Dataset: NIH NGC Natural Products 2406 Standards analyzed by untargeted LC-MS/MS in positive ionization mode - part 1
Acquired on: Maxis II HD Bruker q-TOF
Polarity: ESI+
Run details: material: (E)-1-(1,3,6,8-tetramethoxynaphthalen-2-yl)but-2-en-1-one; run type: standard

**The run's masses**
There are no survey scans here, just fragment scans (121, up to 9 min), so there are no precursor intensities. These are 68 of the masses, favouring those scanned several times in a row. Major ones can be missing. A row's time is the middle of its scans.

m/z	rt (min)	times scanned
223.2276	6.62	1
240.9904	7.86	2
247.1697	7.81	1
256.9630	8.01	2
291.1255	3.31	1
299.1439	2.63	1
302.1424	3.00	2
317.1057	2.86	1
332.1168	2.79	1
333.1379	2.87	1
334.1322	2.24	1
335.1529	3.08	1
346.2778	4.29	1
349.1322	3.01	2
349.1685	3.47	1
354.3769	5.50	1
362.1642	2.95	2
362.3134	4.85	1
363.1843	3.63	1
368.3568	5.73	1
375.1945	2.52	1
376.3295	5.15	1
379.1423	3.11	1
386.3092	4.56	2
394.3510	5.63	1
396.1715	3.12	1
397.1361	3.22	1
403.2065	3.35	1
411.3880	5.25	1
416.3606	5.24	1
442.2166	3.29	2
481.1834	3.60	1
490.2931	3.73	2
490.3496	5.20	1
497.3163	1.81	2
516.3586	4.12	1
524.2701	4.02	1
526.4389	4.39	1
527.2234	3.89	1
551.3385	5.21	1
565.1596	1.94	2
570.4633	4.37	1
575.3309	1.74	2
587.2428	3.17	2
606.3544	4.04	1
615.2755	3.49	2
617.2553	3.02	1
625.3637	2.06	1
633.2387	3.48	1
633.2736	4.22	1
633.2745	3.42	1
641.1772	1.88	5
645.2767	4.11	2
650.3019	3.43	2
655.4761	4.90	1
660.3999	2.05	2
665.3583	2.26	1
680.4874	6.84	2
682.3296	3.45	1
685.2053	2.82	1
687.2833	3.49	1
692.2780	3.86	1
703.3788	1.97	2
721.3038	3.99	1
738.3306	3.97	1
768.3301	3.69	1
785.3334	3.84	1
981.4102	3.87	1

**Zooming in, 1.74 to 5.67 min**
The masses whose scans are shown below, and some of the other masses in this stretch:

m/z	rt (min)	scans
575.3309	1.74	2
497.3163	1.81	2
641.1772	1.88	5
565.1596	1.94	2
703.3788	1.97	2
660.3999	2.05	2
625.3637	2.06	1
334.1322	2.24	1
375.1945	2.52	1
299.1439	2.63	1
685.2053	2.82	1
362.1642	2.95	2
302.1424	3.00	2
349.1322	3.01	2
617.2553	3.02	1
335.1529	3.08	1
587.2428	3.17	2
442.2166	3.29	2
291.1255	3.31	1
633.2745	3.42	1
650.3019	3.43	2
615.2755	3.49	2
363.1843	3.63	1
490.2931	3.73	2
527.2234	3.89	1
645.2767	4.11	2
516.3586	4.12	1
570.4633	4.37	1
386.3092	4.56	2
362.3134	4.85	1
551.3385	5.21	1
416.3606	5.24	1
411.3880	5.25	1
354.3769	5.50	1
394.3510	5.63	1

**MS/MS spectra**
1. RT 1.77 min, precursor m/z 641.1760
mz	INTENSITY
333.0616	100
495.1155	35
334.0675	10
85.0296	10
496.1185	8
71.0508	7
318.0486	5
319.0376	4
Likely formula C28H32O17 ([M+H]+, ion C28H33O17+). (p = 0.96).
Annotated peaks:
495.1155 C22H23O13+
333.0616 C16H13O8+
85.0296 C4H5O2+
71.0508 C4H7O+

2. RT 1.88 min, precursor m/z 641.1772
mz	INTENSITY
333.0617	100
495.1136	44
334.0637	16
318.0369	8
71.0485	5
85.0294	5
Likely formula C28H32O17 ([M+H]+, ion C28H33O17+). (p = 0.99).
Annotated peaks:
495.1136 C22H23O13+
333.0617 C16H13O8+
85.0294 C4H5O2+
71.0485 C4H7O+

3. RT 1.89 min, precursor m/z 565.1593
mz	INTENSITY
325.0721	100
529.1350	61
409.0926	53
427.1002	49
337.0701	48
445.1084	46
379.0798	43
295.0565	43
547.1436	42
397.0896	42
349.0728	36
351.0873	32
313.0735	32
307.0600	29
[M+H]+ of C26H28O14: Schaftoside, O=c1cc(-c2ccc(O)cc2)oc2c(C3OCC(O)C(O)C3O)c(O)c(C3OC(CO)C(O)C(O)C3O)c(O)c12, or an isomer much like it. (p = 0.93). Likely class: Flavonoids.
Annotated peaks:
547.1436 C26H27O13+ loss of H2O
529.1350 C26H25O12+ loss of 2 H2O
445.1084 C22H21O10+
427.1002 C22H19O9+
397.0896 C21H17O8+
351.0873 C20H15O6+
349.0728 C13H17O11+
337.0701 C19H13O6+
325.0721 C18H13O6+
307.0600 C18H11O5+
Structure candidates for C26H28O14 [M+H]+, most likely first:
Schaftoside, O=c1cc(-c2ccc(O)cc2)oc2c(C3OCC(O)C(O)C3O)c(O)c(C3OC(CO)C(O)C(O)C3O)c(O)c12 48%
Isoschaftoside, O=c1cc(-c2ccc(O)cc2)oc2c(C3OC(CO)C(O)C(O)C3O)c(O)c(C3OCC(O)C(O)C3O)c(O)c12 15%
O=c1c(C2OCC(O)C(O)C2O)c(-c2ccc(O)cc2)oc2cc(O)c(C3OC(CO)C(O)C(O)C3O)c(O)c12 11%
Apigenin 6-C-glucoside 8-C-arabinoside, O=c1cc(-c2ccc(O)cc2)oc2c(C3OC(CO)C(O)C3O)c(O)c(C3OC(CO)C(O)C(O)C3O)c(O)c12 8%
O=c1c(C2OCC(O)C(O)C2O)c(-c2ccc(O)cc2)oc2c(C3OC(CO)C(O)C(O)C3O)c(O)cc(O)c12 5%
other 13%

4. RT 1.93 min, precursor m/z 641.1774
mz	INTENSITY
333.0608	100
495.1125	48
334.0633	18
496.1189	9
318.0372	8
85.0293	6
Likely formula C28H32O17 ([M+H]+, ion C28H33O17+). (p = 0.99). Likely class: Flavonoids.
Annotated peaks:
495.1125 C22H23O13+
333.0608 C16H13O8+
85.0293 C4H5O2+

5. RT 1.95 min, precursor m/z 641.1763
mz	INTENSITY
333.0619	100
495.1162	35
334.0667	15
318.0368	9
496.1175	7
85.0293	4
Likely formula C28H32O17 ([M+H]+, ion C28H33O17+). (p = 0.99).
Annotated peaks:
495.1162 C22H23O13+
333.0619 C16H13O8+
85.0293 C4H5O2+

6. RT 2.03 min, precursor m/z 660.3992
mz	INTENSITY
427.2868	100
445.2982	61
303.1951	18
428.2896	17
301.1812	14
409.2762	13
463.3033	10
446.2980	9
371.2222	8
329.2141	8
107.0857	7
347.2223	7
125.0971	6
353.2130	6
Ion formula C33H58NO12+; adduct and structure open. (p = 0.99).
Annotated peaks:
463.3033 C27H43O6+
427.2868 C20H43O9+
409.2762 C20H41O8+
347.2223 C21H31O4+
303.1951 C19H27O3+
301.1812 C19H25O3+
125.0971 C8H13O+
107.0857 C8H11+

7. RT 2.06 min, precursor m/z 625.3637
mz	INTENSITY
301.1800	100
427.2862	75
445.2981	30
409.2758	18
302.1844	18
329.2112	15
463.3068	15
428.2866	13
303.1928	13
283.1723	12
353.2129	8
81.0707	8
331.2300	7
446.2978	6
Likely CC(C)(CCC(O)C(C)(O)C1CCC2(O)C3=CC(=O)C4CC(O)C(O)CC4(C)C3CCC12C)OC1OC(CO)C(O)C(O)C1O or a close isomer (C33H54O12, [M+H-H2O]+). (p = 0.79).
Annotated peaks:
463.3068 C27H43O6+
445.2981 C27H41O5+
409.2758 C20H41O8+
353.2129 C16H33O8+
331.2300 C21H31O3+
329.2112 C21H29O3+
303.1928 C19H27O3+
301.1800 C19H25O3+
81.0707 C6H9+
Structure candidates for C33H54O12 [M+H-H2O]+, most likely first:
CC(C)(CCC(O)C(C)(O)C1CCC2(O)C3=CC(=O)C4CC(O)C(O)CC4(C)C3CCC12C)OC1OC(CO)C(O)C(O)C1O 20%
CC(C)(O)CCC(OC1OC(CO)C(O)C(O)C1O)C(C)(O)C1CCC2(O)C3=CC(=O)C4CC(O)C(O)CC4(C)C3CCC12C 18%
CC(C)(O)CCC(O)C(C)(O)C1CCC2(O)C3=CC(=O)C4CC(OC5OC(CO)C(O)C(O)C5O)C(O)CC4(C)C3CCC12C 12%
CC(C)(O)CCC(O)C(C)(OC1OC(CO)C(O)C(O)C1O)C1CCC2(O)C3=CC(=O)C4CC(O)C(O)CC4(C)C3CCC12C 7%
other 43%

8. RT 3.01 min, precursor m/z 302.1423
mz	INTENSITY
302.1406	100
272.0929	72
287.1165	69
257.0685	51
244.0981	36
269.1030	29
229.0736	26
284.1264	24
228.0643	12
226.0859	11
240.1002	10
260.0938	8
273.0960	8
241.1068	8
Reads as metal adduct ion. (p = 0.69)

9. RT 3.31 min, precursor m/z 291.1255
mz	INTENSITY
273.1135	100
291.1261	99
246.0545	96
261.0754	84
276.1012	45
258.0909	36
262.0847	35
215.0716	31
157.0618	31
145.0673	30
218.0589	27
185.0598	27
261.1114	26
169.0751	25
Best ion formula, uncertain: C16H19O5+. (p = 0.54).
Annotated peaks:
291.1261 C16H19O5+ precursor
273.1135 C16H17O4+ loss of H2O
261.1114 C15H17O4+ loss of CH2O
261.0754 C14H13O5+ loss of C2H6
215.0716 C13H11O3+ loss of C3H8O2
185.0598 C12H9O2+

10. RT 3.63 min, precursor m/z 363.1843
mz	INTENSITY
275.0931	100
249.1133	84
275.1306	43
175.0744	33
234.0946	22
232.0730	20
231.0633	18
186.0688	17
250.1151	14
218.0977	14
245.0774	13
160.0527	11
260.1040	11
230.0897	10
Best ion formula, uncertain: C20H27O6+. A better scan would help confirm this. (p = 0.72).
Annotated peaks:
275.1306 C16H19O4+ loss of C4H8O2
275.0931 C15H15O5+ loss of C5H12O
249.1133 C14H17O4+
231.0633 C13H11O4+
175.0744 C11H11O2+

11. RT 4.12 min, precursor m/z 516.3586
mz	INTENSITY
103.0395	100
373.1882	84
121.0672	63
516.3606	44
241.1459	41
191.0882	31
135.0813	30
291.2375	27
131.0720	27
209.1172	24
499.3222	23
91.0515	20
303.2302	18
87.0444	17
Best ion formula, uncertain: C27H50NO8+. A better scan would help confirm this. (p = 0.77).
Annotated peaks:
499.3222 C27H47O8+ loss of NH3
373.1882 C18H29O8+
209.1172 C12H17O3+
135.0813 C9H11O+
131.0720 C6H11O3+
103.0395 C4H7O3+
87.0444 C4H7O2+

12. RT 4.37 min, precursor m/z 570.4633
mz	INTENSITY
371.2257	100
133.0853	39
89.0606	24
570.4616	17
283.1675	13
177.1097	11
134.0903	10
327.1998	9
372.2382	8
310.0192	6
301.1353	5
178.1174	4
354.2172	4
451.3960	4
Likely formula C29H60O9 ([M+NH4]+, ion C29H64NO9+). A better scan would help confirm this. (p = 0.80).
Annotated peaks:
570.4616 C29H64NO9+ precursor
371.2257 C16H35O9+
327.1998 C14H31O8+
133.0853 C6H13O3+
89.0606 C4H9O2+
Structure candidates for C29H60O9 [M+NH4]+, most likely first:
CCCCCCCCCCCC(C)OCCOCCOCCOCCOCCOCCOCCOCCO 21%
CCCCCCCCCCCCCOCCOCCOCCOCCOCCOCCOCCOCCO 11%
CCCCCCCCCCC(CC)OCCOCCOCCOCCOCCOCCOCCOCCO (in silico) 3%
CCCCCCC(CCCCCC)OCCOCCOCCOCCOCCOCCOCCOCCO (in silico) 3%
other 62%

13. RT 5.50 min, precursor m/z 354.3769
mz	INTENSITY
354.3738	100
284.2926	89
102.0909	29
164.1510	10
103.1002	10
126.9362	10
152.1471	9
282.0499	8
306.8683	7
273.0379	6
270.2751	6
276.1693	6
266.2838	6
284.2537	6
[M+H]+ of C23H47NO; a weak lead is amylamine-C18:0, CCCCCCCCCCCCCCCCCC(=O)NCCCCC or something close to it. (p = 0.51).
Annotated peaks:
354.3738 C23H48NO+ precursor
284.2926 C18H38NO+ loss of C5H10
266.2838 C18H36N+ loss of C5H12O
102.0909 C5H12NO+

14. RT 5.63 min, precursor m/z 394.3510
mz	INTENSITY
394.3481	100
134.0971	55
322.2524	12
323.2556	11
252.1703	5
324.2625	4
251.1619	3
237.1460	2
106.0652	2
Likely formula C28H43N ([M+H]+, ion C28H44N+). A better scan would help confirm this. (p = 0.73).
Annotated peaks:
394.3481 C28H44N+ precursor
322.2524 C23H32N+ loss of C5H12
134.0971 C9H12N+
106.0652 C7H8N+

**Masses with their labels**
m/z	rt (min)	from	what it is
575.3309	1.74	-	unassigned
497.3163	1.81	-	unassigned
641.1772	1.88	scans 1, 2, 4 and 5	probably C28H32O17 [M+H]+
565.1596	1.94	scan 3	Schaftoside or an isomer, C26H28O14 [M+H]+
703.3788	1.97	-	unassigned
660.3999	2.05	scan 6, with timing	probably [M+NH4]+ of the molecule that gives 625.3637 (C33H54O12)
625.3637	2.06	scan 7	likely CC(C)(CCC(O)C(C)(O)C1CCC2(O)C3=CC(=O)C4CC(O)C(O)CC4(C)C3CCC12C)OC1OC(CO)C(O)C(O)C1O or an isomer, C33H54O12 [M+H-H2O]+
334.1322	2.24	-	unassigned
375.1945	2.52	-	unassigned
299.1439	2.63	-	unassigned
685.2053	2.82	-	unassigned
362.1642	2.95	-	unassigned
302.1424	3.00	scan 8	probably a metal adduct ion
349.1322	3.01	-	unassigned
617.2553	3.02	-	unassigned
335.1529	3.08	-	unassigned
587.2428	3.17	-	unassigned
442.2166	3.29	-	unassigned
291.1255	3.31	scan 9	tentatively C16H19O5+
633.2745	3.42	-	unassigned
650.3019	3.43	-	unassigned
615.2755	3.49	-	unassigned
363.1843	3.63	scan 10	tentatively C20H27O6+
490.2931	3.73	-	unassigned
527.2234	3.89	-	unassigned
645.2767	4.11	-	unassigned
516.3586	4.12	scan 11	tentatively C27H50NO8+
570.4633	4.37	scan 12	probably C29H60O9 [M+NH4]+
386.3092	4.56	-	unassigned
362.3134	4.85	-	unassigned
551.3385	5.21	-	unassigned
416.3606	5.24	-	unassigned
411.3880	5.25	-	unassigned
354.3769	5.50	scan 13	tentatively amylamine-C18:0 or an isomer, C23H47NO [M+H]+
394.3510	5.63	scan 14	probably C28H43N [M+H]+

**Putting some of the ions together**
- At 2.06 min, 2 masses probably come from one molecule, likely CC(C)(CCC(O)C(C)(O)C1CCC2(O)C3=CC(=O)C4CC(O)C(O)CC4(C)C3CCC12C)OC1OC(CO)C(O)C(O)C1O or an isomer (C33H54O12): 625.3637 [M+H-H2O]+ and 660.3999 [M+NH4]+.